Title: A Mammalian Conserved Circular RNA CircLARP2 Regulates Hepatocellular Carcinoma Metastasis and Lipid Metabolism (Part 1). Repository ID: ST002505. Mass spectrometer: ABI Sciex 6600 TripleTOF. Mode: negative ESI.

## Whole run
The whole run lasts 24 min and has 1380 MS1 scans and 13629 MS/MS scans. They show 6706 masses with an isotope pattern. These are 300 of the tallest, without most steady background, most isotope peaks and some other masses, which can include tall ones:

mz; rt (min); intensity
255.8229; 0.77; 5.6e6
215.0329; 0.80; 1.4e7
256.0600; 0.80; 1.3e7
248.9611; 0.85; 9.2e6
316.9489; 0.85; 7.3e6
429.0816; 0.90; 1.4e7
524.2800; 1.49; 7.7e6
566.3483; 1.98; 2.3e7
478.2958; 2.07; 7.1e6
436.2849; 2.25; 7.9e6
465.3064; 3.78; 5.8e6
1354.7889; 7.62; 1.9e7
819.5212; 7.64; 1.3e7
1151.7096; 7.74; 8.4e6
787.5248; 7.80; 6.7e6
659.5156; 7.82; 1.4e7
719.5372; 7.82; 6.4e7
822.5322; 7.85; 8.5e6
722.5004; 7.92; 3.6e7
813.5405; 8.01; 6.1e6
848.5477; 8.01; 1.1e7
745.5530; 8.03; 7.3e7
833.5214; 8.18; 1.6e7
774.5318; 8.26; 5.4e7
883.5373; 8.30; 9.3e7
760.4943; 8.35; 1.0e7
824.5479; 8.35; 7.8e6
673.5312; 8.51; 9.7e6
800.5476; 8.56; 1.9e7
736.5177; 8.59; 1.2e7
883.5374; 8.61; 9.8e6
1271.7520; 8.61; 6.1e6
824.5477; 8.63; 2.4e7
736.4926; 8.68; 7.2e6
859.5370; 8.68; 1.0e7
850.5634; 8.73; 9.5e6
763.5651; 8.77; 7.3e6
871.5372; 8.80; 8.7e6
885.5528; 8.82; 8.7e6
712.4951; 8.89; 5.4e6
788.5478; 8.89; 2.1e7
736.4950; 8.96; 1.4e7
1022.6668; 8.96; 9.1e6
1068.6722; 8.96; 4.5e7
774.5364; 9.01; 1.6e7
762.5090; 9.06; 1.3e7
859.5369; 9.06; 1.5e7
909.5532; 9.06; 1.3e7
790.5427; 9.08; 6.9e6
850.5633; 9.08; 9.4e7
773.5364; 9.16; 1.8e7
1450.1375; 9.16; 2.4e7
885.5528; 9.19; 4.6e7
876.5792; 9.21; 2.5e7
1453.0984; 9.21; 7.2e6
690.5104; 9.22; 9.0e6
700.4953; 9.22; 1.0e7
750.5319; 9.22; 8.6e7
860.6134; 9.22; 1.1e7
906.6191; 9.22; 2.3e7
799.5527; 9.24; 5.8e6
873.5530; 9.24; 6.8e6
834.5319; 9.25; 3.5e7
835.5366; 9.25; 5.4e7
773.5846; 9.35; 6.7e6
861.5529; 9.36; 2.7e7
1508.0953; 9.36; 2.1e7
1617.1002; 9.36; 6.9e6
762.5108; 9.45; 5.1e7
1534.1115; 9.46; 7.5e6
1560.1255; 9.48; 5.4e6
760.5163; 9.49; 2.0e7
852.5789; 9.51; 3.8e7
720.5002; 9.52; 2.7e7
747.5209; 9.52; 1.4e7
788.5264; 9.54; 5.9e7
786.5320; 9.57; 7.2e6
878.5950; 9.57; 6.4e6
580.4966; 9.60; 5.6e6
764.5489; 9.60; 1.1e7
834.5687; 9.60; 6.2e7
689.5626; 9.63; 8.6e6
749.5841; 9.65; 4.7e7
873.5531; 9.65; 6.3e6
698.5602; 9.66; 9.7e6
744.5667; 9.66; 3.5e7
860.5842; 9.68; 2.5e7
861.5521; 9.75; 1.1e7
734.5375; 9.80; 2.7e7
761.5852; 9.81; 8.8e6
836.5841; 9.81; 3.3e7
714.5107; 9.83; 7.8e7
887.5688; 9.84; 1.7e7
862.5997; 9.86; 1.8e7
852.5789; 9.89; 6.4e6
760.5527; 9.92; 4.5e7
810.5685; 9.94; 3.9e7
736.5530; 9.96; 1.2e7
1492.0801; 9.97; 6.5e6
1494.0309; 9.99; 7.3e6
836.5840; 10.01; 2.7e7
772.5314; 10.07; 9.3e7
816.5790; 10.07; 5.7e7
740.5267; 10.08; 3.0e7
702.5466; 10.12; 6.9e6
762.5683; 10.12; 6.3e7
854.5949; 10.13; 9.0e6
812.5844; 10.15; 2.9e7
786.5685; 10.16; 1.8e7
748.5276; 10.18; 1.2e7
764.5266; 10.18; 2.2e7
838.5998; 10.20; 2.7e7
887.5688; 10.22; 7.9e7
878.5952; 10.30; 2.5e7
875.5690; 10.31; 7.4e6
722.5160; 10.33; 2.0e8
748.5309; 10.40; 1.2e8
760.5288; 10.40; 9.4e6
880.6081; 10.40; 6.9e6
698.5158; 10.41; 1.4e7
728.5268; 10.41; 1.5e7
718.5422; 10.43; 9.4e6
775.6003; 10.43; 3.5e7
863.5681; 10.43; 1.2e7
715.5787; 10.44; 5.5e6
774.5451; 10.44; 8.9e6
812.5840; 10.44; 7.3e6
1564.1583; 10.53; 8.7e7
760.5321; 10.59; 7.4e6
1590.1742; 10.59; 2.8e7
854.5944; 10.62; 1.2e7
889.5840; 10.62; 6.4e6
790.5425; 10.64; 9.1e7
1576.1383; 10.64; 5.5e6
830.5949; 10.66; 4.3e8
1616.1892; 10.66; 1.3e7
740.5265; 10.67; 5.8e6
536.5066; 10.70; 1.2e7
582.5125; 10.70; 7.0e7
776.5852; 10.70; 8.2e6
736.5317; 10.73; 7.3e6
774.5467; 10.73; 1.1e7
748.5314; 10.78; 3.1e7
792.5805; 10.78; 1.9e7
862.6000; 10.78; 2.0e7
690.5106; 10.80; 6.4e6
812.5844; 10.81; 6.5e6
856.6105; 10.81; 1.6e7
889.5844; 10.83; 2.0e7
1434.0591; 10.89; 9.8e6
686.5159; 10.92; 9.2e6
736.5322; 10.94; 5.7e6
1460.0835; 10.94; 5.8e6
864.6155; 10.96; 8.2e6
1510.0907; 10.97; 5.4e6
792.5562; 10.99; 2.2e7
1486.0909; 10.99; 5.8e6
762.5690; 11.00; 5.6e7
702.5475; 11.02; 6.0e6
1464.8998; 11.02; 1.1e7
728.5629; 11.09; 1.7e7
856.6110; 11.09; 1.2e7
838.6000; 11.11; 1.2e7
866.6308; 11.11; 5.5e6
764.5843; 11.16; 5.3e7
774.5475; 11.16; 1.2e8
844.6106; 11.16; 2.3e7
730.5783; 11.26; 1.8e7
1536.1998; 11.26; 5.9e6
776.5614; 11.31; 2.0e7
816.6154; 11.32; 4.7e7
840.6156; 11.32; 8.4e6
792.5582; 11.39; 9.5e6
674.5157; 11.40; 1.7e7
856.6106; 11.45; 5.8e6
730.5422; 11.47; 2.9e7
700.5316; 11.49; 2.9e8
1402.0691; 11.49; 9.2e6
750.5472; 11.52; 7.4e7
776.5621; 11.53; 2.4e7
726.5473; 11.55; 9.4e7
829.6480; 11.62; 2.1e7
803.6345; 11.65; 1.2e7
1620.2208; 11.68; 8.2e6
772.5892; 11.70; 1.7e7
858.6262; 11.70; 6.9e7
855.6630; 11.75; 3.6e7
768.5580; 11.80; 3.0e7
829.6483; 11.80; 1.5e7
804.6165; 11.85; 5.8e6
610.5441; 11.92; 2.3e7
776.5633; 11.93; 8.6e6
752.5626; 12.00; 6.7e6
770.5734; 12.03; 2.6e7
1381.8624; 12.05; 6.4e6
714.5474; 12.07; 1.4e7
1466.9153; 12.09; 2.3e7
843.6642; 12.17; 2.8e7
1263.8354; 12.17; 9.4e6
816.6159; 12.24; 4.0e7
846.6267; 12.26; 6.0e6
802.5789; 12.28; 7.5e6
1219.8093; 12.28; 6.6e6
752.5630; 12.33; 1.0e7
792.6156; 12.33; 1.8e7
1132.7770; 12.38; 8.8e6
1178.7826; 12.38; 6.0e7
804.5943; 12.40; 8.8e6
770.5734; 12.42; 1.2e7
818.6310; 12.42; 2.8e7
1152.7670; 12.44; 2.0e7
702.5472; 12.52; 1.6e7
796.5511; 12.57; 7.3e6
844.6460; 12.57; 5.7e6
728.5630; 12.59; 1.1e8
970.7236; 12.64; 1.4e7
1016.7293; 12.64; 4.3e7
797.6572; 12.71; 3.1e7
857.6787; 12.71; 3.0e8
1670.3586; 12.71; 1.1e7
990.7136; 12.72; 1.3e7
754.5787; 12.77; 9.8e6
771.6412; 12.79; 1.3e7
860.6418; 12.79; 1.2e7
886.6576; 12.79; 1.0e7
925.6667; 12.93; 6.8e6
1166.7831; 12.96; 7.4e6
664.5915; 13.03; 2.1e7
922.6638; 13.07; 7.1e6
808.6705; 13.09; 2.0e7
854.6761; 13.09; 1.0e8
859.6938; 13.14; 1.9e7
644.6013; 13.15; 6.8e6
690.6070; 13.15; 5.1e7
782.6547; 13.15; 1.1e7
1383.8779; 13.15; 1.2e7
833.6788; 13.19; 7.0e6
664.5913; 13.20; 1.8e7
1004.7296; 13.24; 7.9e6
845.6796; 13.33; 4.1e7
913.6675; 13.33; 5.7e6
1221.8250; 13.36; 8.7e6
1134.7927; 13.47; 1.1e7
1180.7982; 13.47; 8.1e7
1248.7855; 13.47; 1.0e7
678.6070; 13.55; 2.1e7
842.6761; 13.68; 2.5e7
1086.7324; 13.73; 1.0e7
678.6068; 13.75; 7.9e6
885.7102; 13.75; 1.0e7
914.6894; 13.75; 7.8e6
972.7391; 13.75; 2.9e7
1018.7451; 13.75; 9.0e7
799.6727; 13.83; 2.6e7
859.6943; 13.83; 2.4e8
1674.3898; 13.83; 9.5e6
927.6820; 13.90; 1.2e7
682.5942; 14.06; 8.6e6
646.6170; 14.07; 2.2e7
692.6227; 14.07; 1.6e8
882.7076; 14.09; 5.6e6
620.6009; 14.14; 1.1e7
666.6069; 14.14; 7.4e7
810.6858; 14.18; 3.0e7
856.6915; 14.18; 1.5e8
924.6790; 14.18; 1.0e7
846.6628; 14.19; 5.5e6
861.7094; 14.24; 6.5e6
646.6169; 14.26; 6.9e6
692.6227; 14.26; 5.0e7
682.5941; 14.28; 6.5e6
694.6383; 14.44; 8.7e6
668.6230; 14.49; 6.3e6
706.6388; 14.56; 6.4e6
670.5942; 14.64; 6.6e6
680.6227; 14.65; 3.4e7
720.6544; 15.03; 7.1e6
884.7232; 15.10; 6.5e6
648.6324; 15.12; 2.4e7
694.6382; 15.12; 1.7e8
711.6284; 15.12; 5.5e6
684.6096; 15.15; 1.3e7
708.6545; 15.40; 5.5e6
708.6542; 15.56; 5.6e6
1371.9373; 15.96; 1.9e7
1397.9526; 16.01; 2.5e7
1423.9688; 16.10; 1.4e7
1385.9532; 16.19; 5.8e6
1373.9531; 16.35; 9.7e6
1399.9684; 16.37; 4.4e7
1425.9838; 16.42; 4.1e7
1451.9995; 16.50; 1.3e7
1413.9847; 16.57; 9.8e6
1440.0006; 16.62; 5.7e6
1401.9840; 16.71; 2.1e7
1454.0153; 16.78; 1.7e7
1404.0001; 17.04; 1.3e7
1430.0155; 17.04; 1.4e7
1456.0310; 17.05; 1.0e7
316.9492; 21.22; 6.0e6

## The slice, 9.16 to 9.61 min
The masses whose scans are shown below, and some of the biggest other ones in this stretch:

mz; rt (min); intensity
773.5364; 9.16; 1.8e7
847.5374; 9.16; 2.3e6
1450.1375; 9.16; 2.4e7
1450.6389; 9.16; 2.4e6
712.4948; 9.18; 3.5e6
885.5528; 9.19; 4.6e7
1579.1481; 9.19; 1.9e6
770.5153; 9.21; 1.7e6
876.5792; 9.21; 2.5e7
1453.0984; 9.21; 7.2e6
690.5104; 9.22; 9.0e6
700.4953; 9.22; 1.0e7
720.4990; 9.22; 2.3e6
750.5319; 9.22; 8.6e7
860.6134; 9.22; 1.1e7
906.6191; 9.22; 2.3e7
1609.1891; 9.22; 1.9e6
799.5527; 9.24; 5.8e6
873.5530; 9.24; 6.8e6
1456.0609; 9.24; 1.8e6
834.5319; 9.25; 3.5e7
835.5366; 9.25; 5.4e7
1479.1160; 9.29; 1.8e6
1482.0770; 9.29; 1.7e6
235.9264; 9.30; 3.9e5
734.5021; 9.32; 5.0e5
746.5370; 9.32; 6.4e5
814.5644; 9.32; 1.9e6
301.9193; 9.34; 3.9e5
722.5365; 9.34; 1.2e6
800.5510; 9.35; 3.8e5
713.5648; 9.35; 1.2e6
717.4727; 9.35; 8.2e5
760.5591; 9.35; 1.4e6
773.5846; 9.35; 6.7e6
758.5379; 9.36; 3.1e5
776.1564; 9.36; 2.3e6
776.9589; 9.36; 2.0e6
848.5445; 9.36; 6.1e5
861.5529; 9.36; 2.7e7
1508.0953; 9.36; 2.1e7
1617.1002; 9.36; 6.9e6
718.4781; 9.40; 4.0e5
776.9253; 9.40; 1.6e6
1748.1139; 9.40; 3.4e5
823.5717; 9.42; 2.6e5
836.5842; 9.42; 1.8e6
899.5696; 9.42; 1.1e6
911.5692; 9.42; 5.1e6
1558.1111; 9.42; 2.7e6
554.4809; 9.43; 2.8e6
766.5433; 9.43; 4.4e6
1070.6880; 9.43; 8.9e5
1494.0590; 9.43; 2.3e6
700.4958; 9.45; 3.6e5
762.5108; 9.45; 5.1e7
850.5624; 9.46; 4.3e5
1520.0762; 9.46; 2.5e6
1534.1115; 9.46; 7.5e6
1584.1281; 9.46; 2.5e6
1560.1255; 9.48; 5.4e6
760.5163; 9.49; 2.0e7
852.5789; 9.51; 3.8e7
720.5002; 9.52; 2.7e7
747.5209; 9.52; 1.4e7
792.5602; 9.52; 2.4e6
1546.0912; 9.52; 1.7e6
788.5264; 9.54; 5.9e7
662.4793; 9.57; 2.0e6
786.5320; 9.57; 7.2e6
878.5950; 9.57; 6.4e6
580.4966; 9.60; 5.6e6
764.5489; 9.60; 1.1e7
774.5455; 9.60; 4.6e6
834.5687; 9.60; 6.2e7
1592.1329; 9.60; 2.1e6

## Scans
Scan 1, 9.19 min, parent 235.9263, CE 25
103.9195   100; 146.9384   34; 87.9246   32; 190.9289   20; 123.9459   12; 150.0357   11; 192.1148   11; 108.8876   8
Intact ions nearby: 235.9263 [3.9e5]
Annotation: Likely inorganic or metal-containing ion.

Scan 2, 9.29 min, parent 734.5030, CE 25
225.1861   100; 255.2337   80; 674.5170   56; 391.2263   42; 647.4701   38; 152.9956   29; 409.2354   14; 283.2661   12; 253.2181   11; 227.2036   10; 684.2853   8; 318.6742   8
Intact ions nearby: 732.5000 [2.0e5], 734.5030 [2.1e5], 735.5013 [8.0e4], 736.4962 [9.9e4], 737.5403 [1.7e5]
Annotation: PS 16:0_16:0, C38H74NO10P, [M-H]-; phosphatidylserine by its class-specific fragments.
Peak assignments: 152.9956 C3H6O5P- | 225.1861 C14H25O2- | 253.2181 C16H29O2- | 255.2337 C16H31O2- | 283.2661 C18H35O2- | 391.2263 C19H36O6P-

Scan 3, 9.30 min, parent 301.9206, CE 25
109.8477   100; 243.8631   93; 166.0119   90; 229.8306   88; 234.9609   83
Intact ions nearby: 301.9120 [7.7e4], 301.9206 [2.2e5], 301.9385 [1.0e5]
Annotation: Likely inorganic or metal-containing ion.

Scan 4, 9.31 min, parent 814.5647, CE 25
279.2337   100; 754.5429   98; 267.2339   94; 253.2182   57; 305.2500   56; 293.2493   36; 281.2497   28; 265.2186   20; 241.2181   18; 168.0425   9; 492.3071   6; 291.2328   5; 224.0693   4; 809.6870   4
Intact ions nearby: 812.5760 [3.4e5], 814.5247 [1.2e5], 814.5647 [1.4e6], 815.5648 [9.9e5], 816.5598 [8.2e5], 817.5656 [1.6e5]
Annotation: PC 35:3, C43H80NO8P, [M+HCOO]-; phosphatidylcholine by its class-specific fragments.
Peak assignments: 224.0693 C7H15NO5P- | 241.2181 C15H29O2- | 253.2182 C16H29O2- | 265.2186 C17H29O2- | 267.2339 C17H31O2- | 279.2337 C18H31O2- | 281.2497 C18H33O2- | 293.2493 C19H33O2- | 305.2500 C20H33O2- | 754.5429 C42H77NO8P- (loss of C2H4O2)

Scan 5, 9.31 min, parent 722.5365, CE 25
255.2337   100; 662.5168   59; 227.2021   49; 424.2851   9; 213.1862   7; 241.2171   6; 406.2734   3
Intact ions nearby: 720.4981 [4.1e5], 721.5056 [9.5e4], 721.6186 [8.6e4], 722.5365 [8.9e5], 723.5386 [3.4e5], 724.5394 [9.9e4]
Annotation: Ion C38H77NO9P-, likely [M+HCOO]- of C37H76NO7P; structure open. Likely class: Glycerophospholipids.
Peak assignments: 213.1862 C13H25O2- | 227.2021 C14H27O2- | 241.2171 C15H29O2- | 255.2337 C16H31O2- | 424.2851 C20H43NO6P- | 662.5168 C36H73NO7P- (loss of C2H4O2)

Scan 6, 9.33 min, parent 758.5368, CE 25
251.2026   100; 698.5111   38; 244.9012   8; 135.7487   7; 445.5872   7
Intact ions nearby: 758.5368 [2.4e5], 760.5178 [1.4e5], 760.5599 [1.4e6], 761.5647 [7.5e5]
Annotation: Best ion formula, uncertain: C41H77NO9P-. Likely class: Glycerophospholipids.
Peak assignments: 251.2026 C16H27O2-

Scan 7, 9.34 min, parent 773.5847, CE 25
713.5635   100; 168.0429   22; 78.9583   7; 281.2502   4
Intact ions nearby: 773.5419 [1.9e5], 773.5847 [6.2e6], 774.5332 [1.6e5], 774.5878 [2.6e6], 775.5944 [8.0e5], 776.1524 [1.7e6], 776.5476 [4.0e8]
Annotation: Ion C42H82N2O8P-, likely [M+HCOO]- of C41H81N2O6P; structure open. Likely class: Sphingolipids.
Peak assignments: 168.0429 C4H11NO4P- | 281.2502 C18H33O2- | 713.5635 C40H78N2O6P- (loss of C2H4O2)

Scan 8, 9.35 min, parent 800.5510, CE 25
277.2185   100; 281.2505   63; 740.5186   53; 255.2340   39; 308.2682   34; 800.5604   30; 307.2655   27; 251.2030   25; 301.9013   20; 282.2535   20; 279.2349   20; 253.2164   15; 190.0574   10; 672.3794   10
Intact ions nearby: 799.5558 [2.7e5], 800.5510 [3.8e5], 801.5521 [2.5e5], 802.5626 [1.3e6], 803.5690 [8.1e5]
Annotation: Ion C43H79NO10P-, likely [M+HCOO]- of C42H78NO8P; structure open.

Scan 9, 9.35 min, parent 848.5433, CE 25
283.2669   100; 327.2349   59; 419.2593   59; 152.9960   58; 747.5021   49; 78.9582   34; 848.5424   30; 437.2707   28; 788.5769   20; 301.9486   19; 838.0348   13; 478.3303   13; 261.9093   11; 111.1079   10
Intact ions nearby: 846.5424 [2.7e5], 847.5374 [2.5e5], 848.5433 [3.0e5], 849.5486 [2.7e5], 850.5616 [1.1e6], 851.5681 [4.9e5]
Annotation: Best ion formula, uncertain: C44H80O13P-. What was isolated is the M+1 isotope of that ion.

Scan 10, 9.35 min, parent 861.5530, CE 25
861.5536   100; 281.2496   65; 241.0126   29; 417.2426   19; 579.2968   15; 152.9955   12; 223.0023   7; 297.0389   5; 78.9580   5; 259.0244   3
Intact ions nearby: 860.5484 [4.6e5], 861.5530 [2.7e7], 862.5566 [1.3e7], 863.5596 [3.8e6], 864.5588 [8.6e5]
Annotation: Lipid: PI 18:1_18:1 (C45H83O13P, [M-H]-).
Peak assignments: 152.9955 C3H6O5P- | 223.0023 C6H8O7P- | 241.0126 C6H10O8P- | 281.2496 C18H33O2- | 297.0389 C9H14O9P- | 417.2426 C21H38O6P- | 579.2968 C27H48O11P- | 861.5536 C45H82O13P- precursor

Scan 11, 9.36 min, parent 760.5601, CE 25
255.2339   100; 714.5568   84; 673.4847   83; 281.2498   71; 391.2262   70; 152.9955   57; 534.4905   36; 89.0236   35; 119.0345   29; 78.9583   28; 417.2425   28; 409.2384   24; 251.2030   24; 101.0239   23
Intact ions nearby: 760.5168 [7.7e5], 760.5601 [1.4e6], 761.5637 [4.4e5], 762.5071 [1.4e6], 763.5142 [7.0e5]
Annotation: Ion formula C41H78NO11-; adduct and structure open. Likely class: Sphingolipids. This ion alone may not settle the call.
Peak assignments: 101.0239 C4H5O3- | 119.0345 C4H7O4- | 251.2030 C16H27O2- | 255.2339 C16H31O2- | 281.2498 C18H33O2- | 534.4905 C34H64NO3- | 714.5568 C40H76NO9- (loss of CH2O2)

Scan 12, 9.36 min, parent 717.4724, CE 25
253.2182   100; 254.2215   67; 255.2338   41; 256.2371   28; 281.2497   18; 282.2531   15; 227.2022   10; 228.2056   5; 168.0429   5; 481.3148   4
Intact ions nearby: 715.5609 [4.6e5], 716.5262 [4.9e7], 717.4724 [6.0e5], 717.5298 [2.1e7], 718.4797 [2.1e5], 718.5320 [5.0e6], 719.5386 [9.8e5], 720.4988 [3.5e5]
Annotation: Ion formula C38H70O10P-; adduct and structure open.
Peak assignments: 227.2022 C14H27O2- | 253.2182 C16H29O2- | 255.2338 C16H31O2- | 281.2497 C18H33O2-

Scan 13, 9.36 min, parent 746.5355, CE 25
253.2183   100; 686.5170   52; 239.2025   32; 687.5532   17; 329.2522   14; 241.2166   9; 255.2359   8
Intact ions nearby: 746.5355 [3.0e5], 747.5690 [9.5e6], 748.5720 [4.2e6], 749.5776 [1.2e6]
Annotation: Ion C40H77NO9P-, likely [M+HCOO]- of C39H76NO7P; structure open. Likely class: Glycerophospholipids.
Peak assignments: 239.2025 C15H27O2- | 253.2183 C16H29O2- | 686.5170 C38H73NO7P- (loss of C2H4O2)

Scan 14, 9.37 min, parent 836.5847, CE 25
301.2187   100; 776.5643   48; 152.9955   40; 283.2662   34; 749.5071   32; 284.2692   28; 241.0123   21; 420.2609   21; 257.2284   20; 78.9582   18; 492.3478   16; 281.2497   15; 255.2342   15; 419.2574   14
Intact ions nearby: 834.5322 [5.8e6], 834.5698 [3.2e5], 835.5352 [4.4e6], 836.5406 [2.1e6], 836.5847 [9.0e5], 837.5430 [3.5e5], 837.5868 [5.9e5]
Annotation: Ion C47H83NO9P-, likely [M+HCOO]- of C46H82NO7P; structure open.
Peak assignments: 152.9955 C3H6O5P- | 241.0123 C6H10O8P- | 255.2342 C16H31O2- | 257.2284 C19H29- | 281.2497 C18H33O2- | 301.2187 C20H29O2- | 419.2574 C21H40O6P- | 492.3478 C25H51NO6P- | 776.5643 C45H79NO7P- (loss of C2H4O2)

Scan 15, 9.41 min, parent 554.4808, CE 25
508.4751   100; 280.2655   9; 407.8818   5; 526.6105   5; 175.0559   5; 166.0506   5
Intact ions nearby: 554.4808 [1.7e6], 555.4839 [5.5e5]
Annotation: Ion formula C33H64NO5-; adduct and structure open. Likely class: Sphingolipids.
Peak assignments: 166.0506 C8H8NO3- | 280.2655 C18H34NO- | 508.4751 C32H62NO3- (loss of CH2O2)

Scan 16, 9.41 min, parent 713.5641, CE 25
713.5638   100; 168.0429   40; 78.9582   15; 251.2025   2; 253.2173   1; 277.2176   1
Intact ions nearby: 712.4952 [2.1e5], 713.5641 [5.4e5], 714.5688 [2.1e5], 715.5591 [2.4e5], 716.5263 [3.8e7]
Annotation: Appears at about the same time as scan 7, which has this ion among its fragments, so it may be a piece broken off in the ion source. Without that clue: Best ion formula, uncertain: C40H78N2O6P-. This ion alone may not settle the call.
Peak assignments: 168.0429 C4H11NO4P- | 251.2025 C16H27O2- | 713.5638 C40H78N2O6P- precursor

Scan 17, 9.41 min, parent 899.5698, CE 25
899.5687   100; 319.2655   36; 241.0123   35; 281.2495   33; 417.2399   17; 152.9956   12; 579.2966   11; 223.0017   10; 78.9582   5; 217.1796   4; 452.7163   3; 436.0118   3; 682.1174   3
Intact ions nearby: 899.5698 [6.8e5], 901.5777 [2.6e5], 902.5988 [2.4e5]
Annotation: Level 3: PI 18:1_21:3 | C48H85O13P | [M-H]-.
Peak assignments: 152.9956 C3H6O5P- | 223.0017 C6H8O7P- | 241.0123 C6H10O8P- | 281.2495 C18H33O2- | 319.2655 C21H35O2- | 579.2966 C27H48O11P- | 899.5687 C48H84O13P- precursor

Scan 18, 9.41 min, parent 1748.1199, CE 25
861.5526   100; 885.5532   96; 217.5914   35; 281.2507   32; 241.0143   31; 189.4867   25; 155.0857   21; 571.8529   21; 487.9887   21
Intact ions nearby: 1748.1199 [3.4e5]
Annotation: Best ion formula, uncertain: C92H165O26P2-. This ion alone may not settle the call. Some main peaks are unassigned, so the spectrum may be mixed.

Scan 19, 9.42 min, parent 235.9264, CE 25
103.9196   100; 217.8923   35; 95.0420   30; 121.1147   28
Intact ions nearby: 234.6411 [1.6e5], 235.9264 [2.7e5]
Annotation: Likely inorganic or metal-containing ion. This scan alone may not settle the call.

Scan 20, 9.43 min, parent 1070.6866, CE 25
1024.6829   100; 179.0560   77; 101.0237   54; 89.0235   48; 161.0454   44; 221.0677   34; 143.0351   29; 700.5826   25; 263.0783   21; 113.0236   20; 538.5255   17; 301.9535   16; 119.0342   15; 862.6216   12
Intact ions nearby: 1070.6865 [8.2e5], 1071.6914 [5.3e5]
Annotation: Ion formula C53H100NO20-; adduct and structure open. Likely class: Sphingolipids.
Peak assignments: 143.0351 C6H7O4- | 161.0454 C6H9O5- | 179.0560 C6H11O6- | 221.0677 C8H13O7- | 263.0783 C10H15O8- | 862.6216 C50H86O11-• | 1024.6829 C52H98NO18- (loss of CH2O2)

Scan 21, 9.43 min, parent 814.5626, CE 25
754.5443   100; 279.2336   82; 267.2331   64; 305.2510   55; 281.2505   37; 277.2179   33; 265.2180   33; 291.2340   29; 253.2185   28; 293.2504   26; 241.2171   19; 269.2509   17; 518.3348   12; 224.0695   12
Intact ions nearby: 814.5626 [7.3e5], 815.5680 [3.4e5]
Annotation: phosphatidylcholine; PC 35:3; C43H80NO8P; [M+HCOO]-.
Peak assignments: 224.0695 C7H15NO5P- | 241.2171 C15H29O2- | 253.2185 C16H29O2- | 265.2180 C17H29O2- | 267.2331 C17H31O2- | 277.2179 C18H29O2- | 279.2336 C18H31O2- | 281.2505 C18H33O2- | 291.2340 C19H31O2- | 293.2504 C19H33O2-

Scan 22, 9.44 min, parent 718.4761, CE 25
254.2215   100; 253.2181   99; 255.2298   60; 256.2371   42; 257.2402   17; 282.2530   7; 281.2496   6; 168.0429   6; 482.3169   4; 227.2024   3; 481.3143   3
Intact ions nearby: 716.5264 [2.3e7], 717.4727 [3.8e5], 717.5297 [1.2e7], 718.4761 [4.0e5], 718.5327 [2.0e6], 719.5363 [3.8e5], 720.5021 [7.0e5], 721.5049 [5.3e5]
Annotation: Ion formula C38H70O10P-; adduct and structure open. What was isolated is the M+1 isotope of that ion. The spectrum may be mixed.

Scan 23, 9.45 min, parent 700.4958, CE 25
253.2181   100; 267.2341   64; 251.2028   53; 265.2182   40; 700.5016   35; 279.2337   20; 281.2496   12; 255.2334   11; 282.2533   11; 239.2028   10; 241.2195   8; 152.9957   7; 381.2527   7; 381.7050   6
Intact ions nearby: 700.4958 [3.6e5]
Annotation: Best ion formula, uncertain: C38H71NO8P-.
Peak assignments: 152.9957 C3H6O5P- | 239.2028 C15H27O2- | 251.2028 C16H27O2- | 253.2181 C16H29O2- | 255.2334 C16H31O2- | 265.2182 C17H29O2- | 267.2341 C17H31O2- | 279.2337 C18H31O2- | 281.2496 C18H33O2- | 700.5016 C38H71NO8P- precursor

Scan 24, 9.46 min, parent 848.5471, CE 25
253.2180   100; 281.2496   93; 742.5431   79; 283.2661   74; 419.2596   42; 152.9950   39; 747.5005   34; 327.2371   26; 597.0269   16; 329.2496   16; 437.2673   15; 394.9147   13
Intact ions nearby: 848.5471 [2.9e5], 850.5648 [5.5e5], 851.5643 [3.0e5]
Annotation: Likely the lipid PS 41:6 (C47H80NO10P, [M-H]-). This scan alone may not settle the call.
Peak assignments: 253.2180 C16H29O2- | 281.2496 C18H33O2- | 283.2661 C18H35O2- | 329.2496 C22H33O2- | 419.2596 C28H35O3- | 747.5005 C43H72O8P-

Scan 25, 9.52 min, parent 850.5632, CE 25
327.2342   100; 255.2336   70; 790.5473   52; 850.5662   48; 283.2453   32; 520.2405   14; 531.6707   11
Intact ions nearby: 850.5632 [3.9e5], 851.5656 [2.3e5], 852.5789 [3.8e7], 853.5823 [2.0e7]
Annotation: Likely the lipid PC 38:6 (C46H80NO8P, [M+HCOO]-).
Peak assignments: 255.2336 C16H31O2- | 327.2342 C22H31O2- | 850.5662 C47H81NO10P- precursor

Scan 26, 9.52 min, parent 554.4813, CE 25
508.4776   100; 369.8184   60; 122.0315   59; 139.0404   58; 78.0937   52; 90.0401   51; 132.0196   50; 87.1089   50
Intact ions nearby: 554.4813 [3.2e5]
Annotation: Ion formula C33H64NO5-; adduct and structure open. Some main peaks are unassigned, so the spectrum may be mixed.

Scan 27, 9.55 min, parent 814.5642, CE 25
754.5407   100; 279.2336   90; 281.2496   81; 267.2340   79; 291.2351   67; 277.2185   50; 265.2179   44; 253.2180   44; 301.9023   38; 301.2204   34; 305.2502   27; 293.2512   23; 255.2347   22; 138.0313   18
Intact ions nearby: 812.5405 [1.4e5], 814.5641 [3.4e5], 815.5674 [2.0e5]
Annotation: Level 3: PC 35:3 | C43H80NO8P | [M+HCOO]-.
Peak assignments: 253.2180 C16H29O2- | 255.2347 C16H31O2- | 265.2179 C17H29O2- | 267.2340 C17H31O2- | 277.2185 C18H29O2- | 279.2336 C18H31O2- | 281.2496 C18H33O2- | 305.2502 C20H33O2- | 754.5407 C42H77NO8P- (loss of C2H4O2)

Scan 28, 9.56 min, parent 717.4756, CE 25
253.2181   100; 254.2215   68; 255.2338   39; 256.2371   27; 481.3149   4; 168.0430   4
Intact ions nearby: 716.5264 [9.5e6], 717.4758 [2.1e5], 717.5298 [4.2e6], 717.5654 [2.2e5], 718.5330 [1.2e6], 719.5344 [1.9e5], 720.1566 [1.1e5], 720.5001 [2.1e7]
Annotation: Best ion formula, uncertain: C38H70O10P-.
Peak assignments: 253.2181 C16H29O2- | 255.2338 C16H31O2-

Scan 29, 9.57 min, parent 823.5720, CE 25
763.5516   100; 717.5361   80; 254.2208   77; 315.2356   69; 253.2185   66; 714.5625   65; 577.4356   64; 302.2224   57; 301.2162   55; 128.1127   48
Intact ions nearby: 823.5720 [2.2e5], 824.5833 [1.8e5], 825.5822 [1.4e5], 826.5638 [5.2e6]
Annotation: Best ion formula, uncertain: C46H81NO9P-. What was isolated is the M+1 isotope of that ion.

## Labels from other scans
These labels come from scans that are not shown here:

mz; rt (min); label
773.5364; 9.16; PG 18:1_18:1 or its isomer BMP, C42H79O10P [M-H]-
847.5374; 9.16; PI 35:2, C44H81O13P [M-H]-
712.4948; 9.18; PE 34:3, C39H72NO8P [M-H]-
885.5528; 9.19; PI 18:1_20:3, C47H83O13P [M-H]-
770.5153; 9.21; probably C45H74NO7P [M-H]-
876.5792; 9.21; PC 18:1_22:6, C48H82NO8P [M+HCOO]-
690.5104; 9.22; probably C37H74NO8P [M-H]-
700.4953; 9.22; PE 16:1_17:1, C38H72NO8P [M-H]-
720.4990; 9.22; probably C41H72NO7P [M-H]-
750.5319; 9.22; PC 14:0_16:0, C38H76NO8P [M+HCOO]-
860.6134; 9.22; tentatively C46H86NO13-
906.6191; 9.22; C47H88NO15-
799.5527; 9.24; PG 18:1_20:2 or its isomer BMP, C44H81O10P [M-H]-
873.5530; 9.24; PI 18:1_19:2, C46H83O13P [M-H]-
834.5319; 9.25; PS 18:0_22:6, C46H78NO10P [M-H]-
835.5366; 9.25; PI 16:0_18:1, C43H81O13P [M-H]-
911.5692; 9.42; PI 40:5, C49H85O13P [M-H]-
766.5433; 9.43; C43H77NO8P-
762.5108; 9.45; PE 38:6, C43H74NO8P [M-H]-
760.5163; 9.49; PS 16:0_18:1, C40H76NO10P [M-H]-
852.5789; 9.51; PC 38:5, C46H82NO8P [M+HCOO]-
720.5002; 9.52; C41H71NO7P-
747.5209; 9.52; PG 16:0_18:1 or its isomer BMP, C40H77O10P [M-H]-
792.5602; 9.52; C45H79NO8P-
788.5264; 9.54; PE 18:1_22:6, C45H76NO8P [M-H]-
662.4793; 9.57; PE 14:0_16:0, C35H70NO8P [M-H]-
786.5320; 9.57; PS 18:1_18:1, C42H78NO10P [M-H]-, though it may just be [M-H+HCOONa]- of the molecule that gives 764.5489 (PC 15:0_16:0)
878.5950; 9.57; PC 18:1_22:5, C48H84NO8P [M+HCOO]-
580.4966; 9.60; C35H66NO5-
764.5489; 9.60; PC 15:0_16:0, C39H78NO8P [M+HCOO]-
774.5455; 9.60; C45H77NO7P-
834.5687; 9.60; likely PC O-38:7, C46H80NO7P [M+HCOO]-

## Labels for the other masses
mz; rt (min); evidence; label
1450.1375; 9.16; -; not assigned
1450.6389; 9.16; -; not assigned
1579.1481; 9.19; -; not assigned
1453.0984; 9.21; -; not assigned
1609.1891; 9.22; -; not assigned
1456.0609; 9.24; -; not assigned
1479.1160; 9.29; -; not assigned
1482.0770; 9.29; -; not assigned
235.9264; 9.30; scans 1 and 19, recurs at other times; probably an inorganic or metal-containing ion (perhaps background, or a peak's tail)
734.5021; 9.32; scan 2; PS 16:0_16:0, C38H74NO10P [M-H]-
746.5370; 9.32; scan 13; probably C39H76NO7P [M+HCOO]-
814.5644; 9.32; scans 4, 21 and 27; PC 35:3, C43H80NO8P [M+HCOO]-
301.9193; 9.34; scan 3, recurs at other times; probably an inorganic or metal-containing ion (perhaps background, or a peak's tail)
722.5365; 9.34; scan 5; probably C37H76NO7P [M+HCOO]-
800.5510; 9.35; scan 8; probably C42H78NO8P [M+HCOO]-
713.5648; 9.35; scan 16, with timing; C40H78N2O6P-, probably an in-source fragment of the molecule that gives 773.5846 (C41H81N2O6P)
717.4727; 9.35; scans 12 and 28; C38H70O10P-
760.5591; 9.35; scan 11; probably C41H78NO11-
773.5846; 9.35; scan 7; probably C41H81N2O6P [M+HCOO]-
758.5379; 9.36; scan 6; tentatively C41H77NO9P-
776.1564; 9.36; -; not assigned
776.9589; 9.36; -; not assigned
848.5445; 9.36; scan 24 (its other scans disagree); likely PS 41:6, C47H80NO10P [M-H]-
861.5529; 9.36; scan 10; PI 18:1_18:1, C45H83O13P [M-H]-
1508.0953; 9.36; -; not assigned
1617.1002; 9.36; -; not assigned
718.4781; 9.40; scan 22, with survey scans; probably an isotope peak of 717.4727
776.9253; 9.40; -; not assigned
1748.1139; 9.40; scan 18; tentatively C92H165O26P2- (the spectrum may be mixed)
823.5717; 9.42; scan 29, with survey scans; probably an isotope peak of 822.5667
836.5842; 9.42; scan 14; probably C46H82NO7P [M+HCOO]-
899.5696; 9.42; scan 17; PI 18:1_21:3, C48H85O13P [M-H]-
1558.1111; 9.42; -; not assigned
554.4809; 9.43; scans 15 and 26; C33H64NO5-
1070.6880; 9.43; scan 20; C53H100NO20-
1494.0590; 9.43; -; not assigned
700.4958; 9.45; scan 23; tentatively C38H71NO8P-
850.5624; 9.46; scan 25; likely PC 38:6, C46H80NO8P [M+HCOO]-
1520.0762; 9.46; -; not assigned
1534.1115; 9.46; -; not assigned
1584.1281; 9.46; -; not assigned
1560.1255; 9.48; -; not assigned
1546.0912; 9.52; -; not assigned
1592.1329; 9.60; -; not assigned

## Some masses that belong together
- At 9.35 min, 2 masses probably come from one molecule, C41H81N2O6P: 773.5846 [M+HCOO]- and 713.5648 fragment.